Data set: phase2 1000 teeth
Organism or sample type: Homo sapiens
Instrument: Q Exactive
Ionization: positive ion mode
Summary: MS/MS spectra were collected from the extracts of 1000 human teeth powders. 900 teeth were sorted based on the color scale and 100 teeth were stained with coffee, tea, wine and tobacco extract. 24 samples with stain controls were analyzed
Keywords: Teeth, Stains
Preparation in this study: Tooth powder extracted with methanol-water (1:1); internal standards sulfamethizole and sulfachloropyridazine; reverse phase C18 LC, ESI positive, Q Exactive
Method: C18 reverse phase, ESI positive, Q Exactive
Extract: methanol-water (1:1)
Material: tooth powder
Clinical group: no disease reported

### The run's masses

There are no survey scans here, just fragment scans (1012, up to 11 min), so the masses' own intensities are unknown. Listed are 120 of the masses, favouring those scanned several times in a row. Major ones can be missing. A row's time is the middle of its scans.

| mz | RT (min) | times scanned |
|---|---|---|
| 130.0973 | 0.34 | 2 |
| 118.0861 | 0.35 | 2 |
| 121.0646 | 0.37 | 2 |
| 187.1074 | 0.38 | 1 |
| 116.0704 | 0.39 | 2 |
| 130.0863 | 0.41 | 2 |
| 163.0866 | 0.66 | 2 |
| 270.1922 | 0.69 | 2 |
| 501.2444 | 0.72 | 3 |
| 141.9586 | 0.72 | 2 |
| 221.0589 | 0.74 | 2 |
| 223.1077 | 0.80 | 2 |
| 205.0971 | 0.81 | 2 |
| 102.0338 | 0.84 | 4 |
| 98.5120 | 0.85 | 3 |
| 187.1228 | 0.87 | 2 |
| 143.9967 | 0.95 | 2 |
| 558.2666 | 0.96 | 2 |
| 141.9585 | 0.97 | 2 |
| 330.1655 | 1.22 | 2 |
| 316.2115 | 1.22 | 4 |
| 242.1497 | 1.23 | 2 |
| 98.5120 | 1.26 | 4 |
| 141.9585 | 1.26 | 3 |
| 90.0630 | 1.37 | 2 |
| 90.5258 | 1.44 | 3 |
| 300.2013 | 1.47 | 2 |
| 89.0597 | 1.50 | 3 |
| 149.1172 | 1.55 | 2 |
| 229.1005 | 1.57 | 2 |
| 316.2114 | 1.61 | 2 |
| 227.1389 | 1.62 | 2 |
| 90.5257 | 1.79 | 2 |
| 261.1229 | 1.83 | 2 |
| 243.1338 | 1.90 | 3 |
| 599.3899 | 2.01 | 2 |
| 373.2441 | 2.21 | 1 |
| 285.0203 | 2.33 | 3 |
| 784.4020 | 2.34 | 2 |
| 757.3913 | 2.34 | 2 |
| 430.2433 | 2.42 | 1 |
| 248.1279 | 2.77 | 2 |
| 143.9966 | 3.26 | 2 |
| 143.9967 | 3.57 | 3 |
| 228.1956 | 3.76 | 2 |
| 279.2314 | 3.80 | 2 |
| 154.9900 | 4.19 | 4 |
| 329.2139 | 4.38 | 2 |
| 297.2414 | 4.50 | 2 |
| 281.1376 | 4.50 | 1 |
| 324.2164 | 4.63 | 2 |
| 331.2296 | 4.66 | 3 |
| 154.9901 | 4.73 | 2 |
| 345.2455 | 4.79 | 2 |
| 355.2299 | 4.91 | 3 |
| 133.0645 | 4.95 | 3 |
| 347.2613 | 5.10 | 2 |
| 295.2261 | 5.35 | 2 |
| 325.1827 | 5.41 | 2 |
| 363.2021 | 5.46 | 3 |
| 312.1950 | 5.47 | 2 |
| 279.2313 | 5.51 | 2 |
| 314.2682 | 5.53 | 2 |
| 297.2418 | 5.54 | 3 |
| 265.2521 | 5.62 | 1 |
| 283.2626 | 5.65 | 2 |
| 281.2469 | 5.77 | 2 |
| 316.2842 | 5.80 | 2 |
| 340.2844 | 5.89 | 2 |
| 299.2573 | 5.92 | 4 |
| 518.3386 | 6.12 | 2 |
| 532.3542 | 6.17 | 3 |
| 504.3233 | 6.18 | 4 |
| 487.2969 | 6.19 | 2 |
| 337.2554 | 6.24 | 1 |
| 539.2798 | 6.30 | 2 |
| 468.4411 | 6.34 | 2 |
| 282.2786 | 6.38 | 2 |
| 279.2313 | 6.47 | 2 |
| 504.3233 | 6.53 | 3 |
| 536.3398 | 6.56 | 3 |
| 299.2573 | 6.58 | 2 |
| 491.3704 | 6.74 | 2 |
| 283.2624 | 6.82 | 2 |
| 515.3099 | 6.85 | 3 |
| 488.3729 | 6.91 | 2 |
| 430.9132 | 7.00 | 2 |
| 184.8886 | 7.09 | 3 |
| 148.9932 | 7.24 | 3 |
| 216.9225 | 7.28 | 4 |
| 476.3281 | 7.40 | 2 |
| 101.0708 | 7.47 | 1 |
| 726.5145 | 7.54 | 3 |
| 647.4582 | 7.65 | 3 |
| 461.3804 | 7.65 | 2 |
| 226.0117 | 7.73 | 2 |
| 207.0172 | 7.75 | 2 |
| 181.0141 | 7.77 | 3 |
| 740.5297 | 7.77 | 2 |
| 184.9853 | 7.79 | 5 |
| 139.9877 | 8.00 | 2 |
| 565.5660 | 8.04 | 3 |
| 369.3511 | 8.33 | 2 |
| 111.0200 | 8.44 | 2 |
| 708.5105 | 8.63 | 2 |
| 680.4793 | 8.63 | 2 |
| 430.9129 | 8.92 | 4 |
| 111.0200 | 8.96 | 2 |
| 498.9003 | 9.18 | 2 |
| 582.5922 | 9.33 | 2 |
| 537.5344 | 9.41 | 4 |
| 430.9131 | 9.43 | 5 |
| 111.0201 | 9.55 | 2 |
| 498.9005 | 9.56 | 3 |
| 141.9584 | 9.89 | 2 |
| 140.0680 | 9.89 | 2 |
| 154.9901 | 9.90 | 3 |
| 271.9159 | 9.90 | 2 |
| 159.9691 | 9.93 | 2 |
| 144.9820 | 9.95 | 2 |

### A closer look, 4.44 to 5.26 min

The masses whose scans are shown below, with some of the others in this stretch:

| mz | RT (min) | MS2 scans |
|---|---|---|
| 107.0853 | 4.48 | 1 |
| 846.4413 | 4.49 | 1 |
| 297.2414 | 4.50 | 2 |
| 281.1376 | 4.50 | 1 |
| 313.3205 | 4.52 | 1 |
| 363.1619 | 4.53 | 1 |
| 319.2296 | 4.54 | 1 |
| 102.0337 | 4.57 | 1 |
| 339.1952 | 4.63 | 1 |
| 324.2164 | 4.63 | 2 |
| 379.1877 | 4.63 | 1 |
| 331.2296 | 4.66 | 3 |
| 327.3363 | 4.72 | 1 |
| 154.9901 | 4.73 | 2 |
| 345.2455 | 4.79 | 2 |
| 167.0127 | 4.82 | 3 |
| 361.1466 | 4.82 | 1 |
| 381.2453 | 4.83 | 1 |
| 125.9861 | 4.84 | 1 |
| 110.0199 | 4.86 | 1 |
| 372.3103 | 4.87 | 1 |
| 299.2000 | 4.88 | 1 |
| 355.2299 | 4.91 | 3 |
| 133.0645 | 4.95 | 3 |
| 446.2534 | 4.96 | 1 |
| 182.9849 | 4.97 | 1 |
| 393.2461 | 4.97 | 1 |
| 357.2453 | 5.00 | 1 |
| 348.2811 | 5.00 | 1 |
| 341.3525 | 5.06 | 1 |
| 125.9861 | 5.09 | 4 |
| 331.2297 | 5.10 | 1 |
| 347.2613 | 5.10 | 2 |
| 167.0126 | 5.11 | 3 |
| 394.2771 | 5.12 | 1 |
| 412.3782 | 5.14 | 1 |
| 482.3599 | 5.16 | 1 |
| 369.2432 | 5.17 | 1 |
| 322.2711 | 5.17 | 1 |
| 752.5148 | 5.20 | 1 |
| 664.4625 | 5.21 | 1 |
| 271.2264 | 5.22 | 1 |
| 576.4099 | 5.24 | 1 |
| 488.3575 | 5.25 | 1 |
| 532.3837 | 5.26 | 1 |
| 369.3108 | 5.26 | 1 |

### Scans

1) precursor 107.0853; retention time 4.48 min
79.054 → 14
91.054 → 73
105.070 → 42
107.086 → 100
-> Ion formula C8H11+; adduct and structure open. Estimated probability 1.00.
Fragment ions: 79.054 = C6H7+ loss of C2H4 | 91.054 = C7H7+ loss of CH4 | 107.086 = C8H11+ precursor

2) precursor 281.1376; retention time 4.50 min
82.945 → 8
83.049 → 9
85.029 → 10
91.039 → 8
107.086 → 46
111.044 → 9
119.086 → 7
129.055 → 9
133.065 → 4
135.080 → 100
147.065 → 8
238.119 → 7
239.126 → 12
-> Ion formula C15H21O5+; adduct and structure open. Estimated probability 0.99.
Fragment ions: 83.049 = C5H7O+ | 85.029 = C4H5O2+ | 91.039 = C3H7O3+ | 107.086 = C8H11+ | 111.044 = C6H7O2+ | 119.086 = C9H11+ | 129.055 = C6H9O3+ | 133.065 = C9H9O+ | 135.080 = C9H11O+ | 147.065 = C6H11O4+
Candidates for C15H22O6 [M+H-H2O]+, with the chance of each: Cc1ccc(C2OC(CO)C(O)C(C(O)CO)O2)cc1C, p=9% | Cc1ccc(C2OCC(O)C(C(O)C(O)CO)O2)c(C)c1, p=5% | something else, p=86%

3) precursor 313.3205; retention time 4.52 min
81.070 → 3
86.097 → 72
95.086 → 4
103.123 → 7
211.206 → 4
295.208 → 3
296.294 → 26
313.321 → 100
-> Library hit: CCCCCCCCCCCCCC(=O)NCCCCCN; C19H40N2O; [M+H]+. Branching and double-bond position are not determined by this spectrum.
Fragment ions: 81.070 = C6H9+ | 86.097 = C5H12N+ | 95.086 = C7H11+ | 103.123 = C5H15N2+ | 211.206 = C14H27O+ | 296.294 = C19H38NO+ loss of NH3 | 313.321 = C19H41N2O+ precursor

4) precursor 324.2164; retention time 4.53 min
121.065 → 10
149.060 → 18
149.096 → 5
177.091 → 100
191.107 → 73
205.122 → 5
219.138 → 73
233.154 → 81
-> Ion formula C18H30NO4+; adduct and structure open. Estimated probability 0.99.
Fragment ions: 121.065 = C8H9O+ | 149.060 = C9H9O2+ | 149.096 = C10H13O+ | 177.091 = C11H13O2+ | 191.107 = C12H15O2+ | 205.122 = C13H17O2+ | 219.138 = C14H19O2+ | 233.154 = C15H21O2+ loss of C3H9NO2

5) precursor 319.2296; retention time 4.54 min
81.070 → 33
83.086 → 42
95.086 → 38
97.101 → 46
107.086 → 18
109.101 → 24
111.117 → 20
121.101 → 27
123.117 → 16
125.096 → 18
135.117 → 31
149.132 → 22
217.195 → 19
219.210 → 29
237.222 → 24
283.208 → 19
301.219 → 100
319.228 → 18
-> Formula C17H34O3S ([M+H]+), rings plus double bonds: 1. No structure assigned.
Fragment ions: 81.070 = C6H9+ | 83.086 = C6H11+ | 95.086 = C7H11+ | 97.101 = C7H13+ | 107.086 = C8H11+ | 109.101 = C8H13+ | 111.117 = C8H15+ | 121.101 = C9H13+ | 123.117 = C9H15+ | 125.096 = C8H13O+ | 135.117 = C10H15+ | 149.132 = C11H17+ | 217.195 = C16H25+ | 219.210 = C16H27+ | 237.222 = C16H29O+ | 283.208 = C17H31OS+ loss of 2 H2O | 301.219 = C17H33O2S+ loss of H2O | 319.228 = C17H35O3S+ precursor

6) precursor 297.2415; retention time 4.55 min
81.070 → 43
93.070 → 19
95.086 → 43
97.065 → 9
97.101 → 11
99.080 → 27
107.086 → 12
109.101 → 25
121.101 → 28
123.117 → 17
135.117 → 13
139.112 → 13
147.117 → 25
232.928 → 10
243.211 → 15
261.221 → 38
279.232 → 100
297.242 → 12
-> Ion formula C18H33O3+; adduct and structure open. Estimated probability 1.00.
Fragment ions: 81.070 = C6H9+ | 93.070 = C7H9+ | 95.086 = C7H11+ | 97.065 = C6H9O+ | 97.101 = C7H13+ | 99.080 = C6H11O+ | 107.086 = C8H11+ | 109.101 = C8H13+ | 121.101 = C9H13+ | 123.117 = C9H15+ | 135.117 = C10H15+ | 139.112 = C9H15O+ | 147.117 = C11H15+ | 243.211 = C18H27+ loss of 3 H2O | 261.221 = C18H29O+ loss of 2 H2O | 279.232 = C18H31O2+ loss of H2O | 297.242 = C18H33O3+ precursor

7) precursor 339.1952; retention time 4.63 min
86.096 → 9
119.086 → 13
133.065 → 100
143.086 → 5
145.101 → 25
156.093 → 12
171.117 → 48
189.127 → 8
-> Ion formula C22H27O3+; adduct and structure open. Estimated probability 1.00.
Fragment ions: 119.086 = C9H11+ | 133.065 = C9H9O+ | 143.086 = C11H11+ | 145.101 = C11H13+ | 156.093 = C12H12+• | 171.117 = C13H15+ | 189.127 = C13H17O+

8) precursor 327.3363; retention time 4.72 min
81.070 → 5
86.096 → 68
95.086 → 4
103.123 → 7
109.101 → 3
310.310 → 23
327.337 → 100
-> [M+H]+ of C20H42N2O: palmitoylputrescine, CCCCCCCCCCCCCCCC(=O)NCCCCN, or an isomer much like it. Estimated probability 1.00. Class: Fatty Acyls.
Fragment ions: 81.070 = C6H9+ | 86.096 = C5H12N+ | 95.086 = C7H11+ | 103.123 = C5H15N2+ | 109.101 = C8H13+ | 310.310 = C20H40NO+ loss of NH3 | 327.337 = C20H43N2O+ precursor

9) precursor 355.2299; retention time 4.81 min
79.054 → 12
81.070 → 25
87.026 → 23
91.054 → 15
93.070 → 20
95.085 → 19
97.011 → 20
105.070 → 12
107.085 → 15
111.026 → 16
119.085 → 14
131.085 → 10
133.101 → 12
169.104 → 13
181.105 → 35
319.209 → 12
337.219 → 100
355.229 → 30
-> Ion formula C20H35O3S+; adduct and structure open. Estimated probability 0.90.
Fragment ions: 79.054 = C6H7+ | 81.070 = C6H9+ | 87.026 = C4H7S+ | 91.054 = C7H7+ | 93.070 = C7H9+ | 95.085 = C7H11+ | 97.011 = C5H5S+ | 105.070 = C8H9+ | 107.085 = C8H11+ | 111.026 = C6H7S+ | 119.085 = C9H11+ | 131.085 = C10H11+ | 133.101 = C10H13+ | 169.104 = C10H17S+ | 181.105 = C11H17S+ | 319.209 = C20H31OS+ loss of 2 H2O | 337.219 = C20H33O2S+ loss of H2O | 355.229 = C20H35O3S+ precursor

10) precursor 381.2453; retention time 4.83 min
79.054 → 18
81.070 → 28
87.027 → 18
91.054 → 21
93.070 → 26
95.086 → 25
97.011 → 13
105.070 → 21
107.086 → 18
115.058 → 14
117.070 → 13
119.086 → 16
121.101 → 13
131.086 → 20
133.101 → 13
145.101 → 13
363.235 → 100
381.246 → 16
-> Best ion formula, uncertain: C22H37O3S+. Estimated probability 0.83.
Fragment ions: 79.054 = C6H7+ | 81.070 = C6H9+ | 87.027 = C4H7S+ | 91.054 = C7H7+ | 93.070 = C7H9+ | 95.086 = C7H11+ | 97.011 = C5H5S+ | 105.070 = C8H9+ | 107.086 = C8H11+ | 115.058 = C6H11S+ | 117.070 = C9H9+ | 119.086 = C9H11+ | 121.101 = C9H13+ | 131.086 = C10H11+ | 133.101 = C10H13+ | 145.101 = C11H13+ | 363.235 = C22H35O2S+ loss of H2O | 381.246 = C22H37O3S+ precursor

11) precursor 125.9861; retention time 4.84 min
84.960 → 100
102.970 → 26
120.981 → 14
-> Likely calcium adduct ion: CaC3H4NO2+. Estimated probability 0.65.

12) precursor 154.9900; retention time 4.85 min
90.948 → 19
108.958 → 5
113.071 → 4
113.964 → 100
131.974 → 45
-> Likely inorganic or metal-containing ion. Estimated probability 0.80.

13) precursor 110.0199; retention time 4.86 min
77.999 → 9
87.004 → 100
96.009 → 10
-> Likely inorganic or metal-containing ion. Estimated probability 0.92.

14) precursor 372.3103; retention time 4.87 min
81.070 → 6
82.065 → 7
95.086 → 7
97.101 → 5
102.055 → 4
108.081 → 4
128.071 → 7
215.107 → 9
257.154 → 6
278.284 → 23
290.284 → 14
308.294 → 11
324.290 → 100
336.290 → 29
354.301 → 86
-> Ion formula C21H42NO4+; adduct and structure open. Estimated probability 1.00.
Fragment ions: 81.070 = C6H9+ | 82.065 = C5H8N+ | 95.086 = C7H11+ | 97.101 = C7H13+ | 102.055 = C4H8NO2+ | 108.081 = C7H10N+ | 128.071 = C6H10NO2+ | 278.284 = C19H36N+ loss of C2H6O4 | 290.284 = C20H36N+ | 308.294 = C20H38NO+ loss of CH2O2 + H2O | 324.290 = C20H38NO2+ loss of CH4O2 | 336.290 = C21H38NO2+ loss of 2 H2O | 354.301 = C21H40NO3+ loss of H2O

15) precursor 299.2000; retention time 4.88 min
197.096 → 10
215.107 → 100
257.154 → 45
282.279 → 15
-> Best ion formula, uncertain: C20H27O2+. Estimated probability 0.81.
Fragment ions: 197.096 = C14H13O+ | 215.107 = C14H15O2+ loss of C6H12 | 257.154 = C17H21O2+ loss of C3H6

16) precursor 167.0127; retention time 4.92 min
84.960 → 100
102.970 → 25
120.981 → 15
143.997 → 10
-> Likely inorganic or metal-containing ion. Estimated probability 0.80.

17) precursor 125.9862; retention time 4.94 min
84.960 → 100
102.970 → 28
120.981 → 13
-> Likely calcium adduct ion: CaC3H4NO2+. Estimated probability 0.65.

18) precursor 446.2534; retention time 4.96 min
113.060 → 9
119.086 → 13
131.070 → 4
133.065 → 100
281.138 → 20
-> Ion formula C25H36NO6+; adduct and structure open. Estimated probability 0.99.
Fragment ions: 113.060 = C6H9O2+ | 119.086 = C9H11+ | 131.070 = C6H11O3+ | 133.065 = C9H9O+ | 281.138 = C15H21O5+

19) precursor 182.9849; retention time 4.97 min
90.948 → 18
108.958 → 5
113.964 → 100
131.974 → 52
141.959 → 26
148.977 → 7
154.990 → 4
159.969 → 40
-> Likely inorganic or metal-containing ion. Estimated probability 0.80.

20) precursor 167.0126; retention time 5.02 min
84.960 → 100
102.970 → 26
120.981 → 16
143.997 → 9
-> Likely inorganic or metal-containing ion. Estimated probability 0.80.

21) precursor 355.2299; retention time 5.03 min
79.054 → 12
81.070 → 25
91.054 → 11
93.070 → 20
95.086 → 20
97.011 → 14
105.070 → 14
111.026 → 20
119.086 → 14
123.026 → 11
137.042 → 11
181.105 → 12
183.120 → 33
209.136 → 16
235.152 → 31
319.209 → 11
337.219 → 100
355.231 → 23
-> Best ion formula, uncertain: C20H35O3S+. Estimated probability 0.72.
Fragment ions: 79.054 = C6H7+ | 81.070 = C6H9+ | 91.054 = C7H7+ | 93.070 = C7H9+ | 95.086 = C7H11+ | 97.011 = C5H5S+ | 105.070 = C8H9+ | 111.026 = C6H7S+ | 119.086 = C9H11+ | 123.026 = C7H7S+ | 137.042 = C8H9S+ | 181.105 = C11H17S+ | 183.120 = C11H19S+ | 209.136 = C13H21S+ | 235.152 = C15H23S+ | 319.209 = C20H31OS+ loss of 2 H2O | 337.219 = C20H33O2S+ loss of H2O | 355.231 = C20H35O3S+ precursor

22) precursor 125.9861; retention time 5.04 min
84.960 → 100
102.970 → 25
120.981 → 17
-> Likely calcium adduct ion: CaC3H4NO2+. Estimated probability 0.65.

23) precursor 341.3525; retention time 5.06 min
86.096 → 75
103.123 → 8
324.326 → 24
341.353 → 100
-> Likely formula C21H44N2O ([M+H]+, ion C21H45N2O+). Estimated probability 0.99. Class: Fatty Acyls.
Fragment ions: 86.096 = C5H12N+ | 103.123 = C5H15N2+ | 324.326 = C21H42NO+ loss of NH3 | 341.353 = C21H45N2O+ precursor
Candidates for C21H44N2O [M+H]+, with the chance of each: N-(5-aminopentyl)hexadecanamide, CCCCCCCCCCCCCCCC(=O)NCCCCCN (in silico), p=11% | something else, p=89%

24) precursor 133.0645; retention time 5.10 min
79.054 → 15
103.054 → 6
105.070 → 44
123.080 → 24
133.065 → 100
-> Ion formula C9H9O+; adduct and structure open. Estimated probability 1.00. Class: Benzene and substituted derivatives.
Fragment ions: 79.054 = C6H7+ loss of C3H2O | 103.054 = C8H7+ loss of CH2O | 105.070 = C8H9+ loss of CO | 133.065 = C9H9O+ precursor

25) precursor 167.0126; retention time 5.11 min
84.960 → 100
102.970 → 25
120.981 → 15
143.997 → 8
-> Likely inorganic or metal-containing ion. Estimated probability 0.80.

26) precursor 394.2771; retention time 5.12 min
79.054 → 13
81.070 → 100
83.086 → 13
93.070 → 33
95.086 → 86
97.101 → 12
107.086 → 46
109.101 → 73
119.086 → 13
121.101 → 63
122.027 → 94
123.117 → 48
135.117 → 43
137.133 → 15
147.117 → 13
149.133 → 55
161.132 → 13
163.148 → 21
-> Tentatively S-geranylgeranyl-cysteine, CC(C)=CCCC(C)=CCCC(C)=CCCC(C)=CCSCC(N)C(=O)O (C23H39NO2S, [M+H]+). Estimated probability 0.59. Class: Prenol lipids.
Fragment ions: 79.054 = C6H7+ | 81.070 = C6H9+ | 83.086 = C6H11+ | 93.070 = C7H9+ | 95.086 = C7H11+ | 97.101 = C7H13+ | 107.086 = C8H11+ | 109.101 = C8H13+ | 119.086 = C9H11+ | 121.101 = C9H13+ | 122.027 = C3H8NO2S+ | 123.117 = C9H15+ | 135.117 = C10H15+ | 137.133 = C10H17+ | 147.117 = C11H15+ | 149.133 = C11H17+ | 161.132 = C12H17+ | 163.148 = C12H19+
Candidates for C23H39NO2S [M+H]+, with the chance of each: S-geranylgeranyl-cysteine, CC(C)=CCCC(C)=CCCC(C)=CCCC(C)=CCSCC(N)C(=O)O, p=59% | CC(C)=CCCC(C)=CCC(C=C(C)CCC=C(C)C)SCC(N)C(=O)O, p=6% | CC(C)=CCCC(C)=CCCC(C)=CCCC(C)=CCNC(CS)C(=O)O, p=5% | CC(C)=CCCC(C)=CCCC(C)=CCCC(C)=CCOC(=O)C(N)CS, p=3% | something else, p=27%

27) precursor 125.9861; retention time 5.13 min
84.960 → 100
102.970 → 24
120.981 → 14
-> Likely calcium adduct ion: CaC3H4NO2+. Estimated probability 0.65.

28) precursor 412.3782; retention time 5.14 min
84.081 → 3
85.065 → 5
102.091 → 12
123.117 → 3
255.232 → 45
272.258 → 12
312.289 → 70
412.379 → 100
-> Likely formula C25H49NO3 ([M+H]+, ion C25H50NO3+). Estimated probability 0.90. Class: Fatty Acyls.
Fragment ions: 84.081 = C5H10N+ | 85.065 = C5H9O+ | 102.091 = C5H12NO+ | 123.117 = C9H15+ | 255.232 = C16H31O2+ | 272.258 = C16H34NO2+ | 312.289 = C19H38NO2+ | 412.379 = C25H50NO3+ precursor
Candidates for C25H49NO3 [M+H]+, with the chance of each: CCCCCCCCCCCCCC(=O)OCCN1C(C)(C)CC(O)CC1(C)C (in silico), p=18% | something else, p=82%

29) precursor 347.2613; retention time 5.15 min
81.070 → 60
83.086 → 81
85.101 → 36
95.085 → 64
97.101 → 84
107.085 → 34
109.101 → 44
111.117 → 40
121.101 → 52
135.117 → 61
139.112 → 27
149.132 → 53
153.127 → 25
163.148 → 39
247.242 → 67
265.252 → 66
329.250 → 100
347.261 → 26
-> Precursor loses H2O to 329.250. Tentative formulas, best first: C19H39O3S+, score 0.70. If right, neutral C19H38O3S, [M+H]+. If C19H39O3S+: assigned product ions: 329.250 C19H37O2S+, 265.252 C18H33O+, 247.242 C18H31+, 163.148 C12H19+, 153.127 C10H17O+, 149.132 C11H17+, 139.112 C9H15O+, 135.117 C10H15+, 121.101 C9H13+, 111.117 C8H15+, 109.101 C8H13+, 107.085 C8H11+, 97.101 C7H13+, 95.085 C7H11+, 85.101 C6H13+, 83.086 C6H11+, 81.070 C6H9+. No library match.

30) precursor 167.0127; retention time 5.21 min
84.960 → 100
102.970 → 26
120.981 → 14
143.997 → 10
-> Likely inorganic or metal-containing ion. Estimated probability 0.80.

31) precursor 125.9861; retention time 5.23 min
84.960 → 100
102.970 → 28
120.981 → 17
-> Likely calcium adduct ion: CaC3H4NO2+. Estimated probability 0.65.

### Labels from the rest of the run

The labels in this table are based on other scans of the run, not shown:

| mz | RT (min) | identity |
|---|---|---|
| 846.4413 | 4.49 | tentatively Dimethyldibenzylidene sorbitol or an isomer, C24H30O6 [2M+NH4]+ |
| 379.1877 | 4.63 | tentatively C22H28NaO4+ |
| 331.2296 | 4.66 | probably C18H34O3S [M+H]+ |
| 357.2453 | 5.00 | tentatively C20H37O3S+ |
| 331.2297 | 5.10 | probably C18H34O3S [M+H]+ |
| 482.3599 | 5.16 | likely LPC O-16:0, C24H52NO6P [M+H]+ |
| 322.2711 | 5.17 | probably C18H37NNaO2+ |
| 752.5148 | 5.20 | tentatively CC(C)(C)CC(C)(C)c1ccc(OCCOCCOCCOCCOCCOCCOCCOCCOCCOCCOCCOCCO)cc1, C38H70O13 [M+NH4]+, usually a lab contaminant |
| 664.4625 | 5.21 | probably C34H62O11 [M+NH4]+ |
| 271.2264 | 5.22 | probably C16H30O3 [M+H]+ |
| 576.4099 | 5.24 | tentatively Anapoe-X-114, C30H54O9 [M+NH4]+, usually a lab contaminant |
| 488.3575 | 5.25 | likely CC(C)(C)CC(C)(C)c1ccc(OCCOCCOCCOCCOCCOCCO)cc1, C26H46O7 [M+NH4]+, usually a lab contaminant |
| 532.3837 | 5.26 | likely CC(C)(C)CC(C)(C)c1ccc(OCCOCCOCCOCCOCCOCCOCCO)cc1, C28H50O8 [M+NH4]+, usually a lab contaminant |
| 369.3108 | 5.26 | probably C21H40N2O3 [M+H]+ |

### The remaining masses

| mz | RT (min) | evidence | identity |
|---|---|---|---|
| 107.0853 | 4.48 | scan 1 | C8H11+ |
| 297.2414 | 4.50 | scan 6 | C18H33O3+ |
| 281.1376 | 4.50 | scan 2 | C15H21O5+ |
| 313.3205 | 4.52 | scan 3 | putatively CCCCCCCCCCCCCC(=O)NCCCCCN or an isomer, C19H40N2O [M+H]+ |
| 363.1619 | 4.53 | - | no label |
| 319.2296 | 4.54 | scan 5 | probably C17H34O3S [M+H]+ |
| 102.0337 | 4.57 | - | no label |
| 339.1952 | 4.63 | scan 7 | C22H27O3+ |
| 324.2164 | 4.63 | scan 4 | C18H30NO4+ |
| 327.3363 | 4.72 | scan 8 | palmitoylputrescine or an isomer, C20H42N2O [M+H]+ |
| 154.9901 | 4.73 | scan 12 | probably an inorganic or metal-containing ion |
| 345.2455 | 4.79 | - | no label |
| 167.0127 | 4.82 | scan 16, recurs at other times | probably an inorganic or metal-containing ion (perhaps background, or a peak's tail) |
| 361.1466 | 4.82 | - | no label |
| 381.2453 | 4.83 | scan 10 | tentatively C22H37O3S+ |
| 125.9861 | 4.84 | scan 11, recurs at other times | probably a calcium adduct ion (perhaps background, or a peak's tail) |
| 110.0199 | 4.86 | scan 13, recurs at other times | probably an inorganic or metal-containing ion (perhaps background, or a peak's tail) |
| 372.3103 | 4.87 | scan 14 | C21H42NO4+ |
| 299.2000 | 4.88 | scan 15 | tentatively C20H27O2+ |
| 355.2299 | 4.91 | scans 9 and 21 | C20H35O3S+ |
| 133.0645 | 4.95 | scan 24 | C9H9O+ |
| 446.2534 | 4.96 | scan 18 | C25H36NO6+ |
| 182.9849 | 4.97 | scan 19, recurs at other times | probably an inorganic or metal-containing ion (perhaps background, or a peak's tail) |
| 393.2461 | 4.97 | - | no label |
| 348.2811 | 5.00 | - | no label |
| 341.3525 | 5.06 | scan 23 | probably C21H44N2O [M+H]+ |
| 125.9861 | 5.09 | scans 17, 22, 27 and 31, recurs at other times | probably a calcium adduct ion (perhaps background, or a peak's tail) |
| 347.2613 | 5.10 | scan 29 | no label |
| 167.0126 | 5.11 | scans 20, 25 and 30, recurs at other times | probably an inorganic or metal-containing ion (perhaps background, or a peak's tail) |
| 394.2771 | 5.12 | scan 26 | tentatively S-geranylgeranyl-cysteine, C23H39NO2S [M+H]+ |
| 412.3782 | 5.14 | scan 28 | probably C25H49NO3 [M+H]+ |
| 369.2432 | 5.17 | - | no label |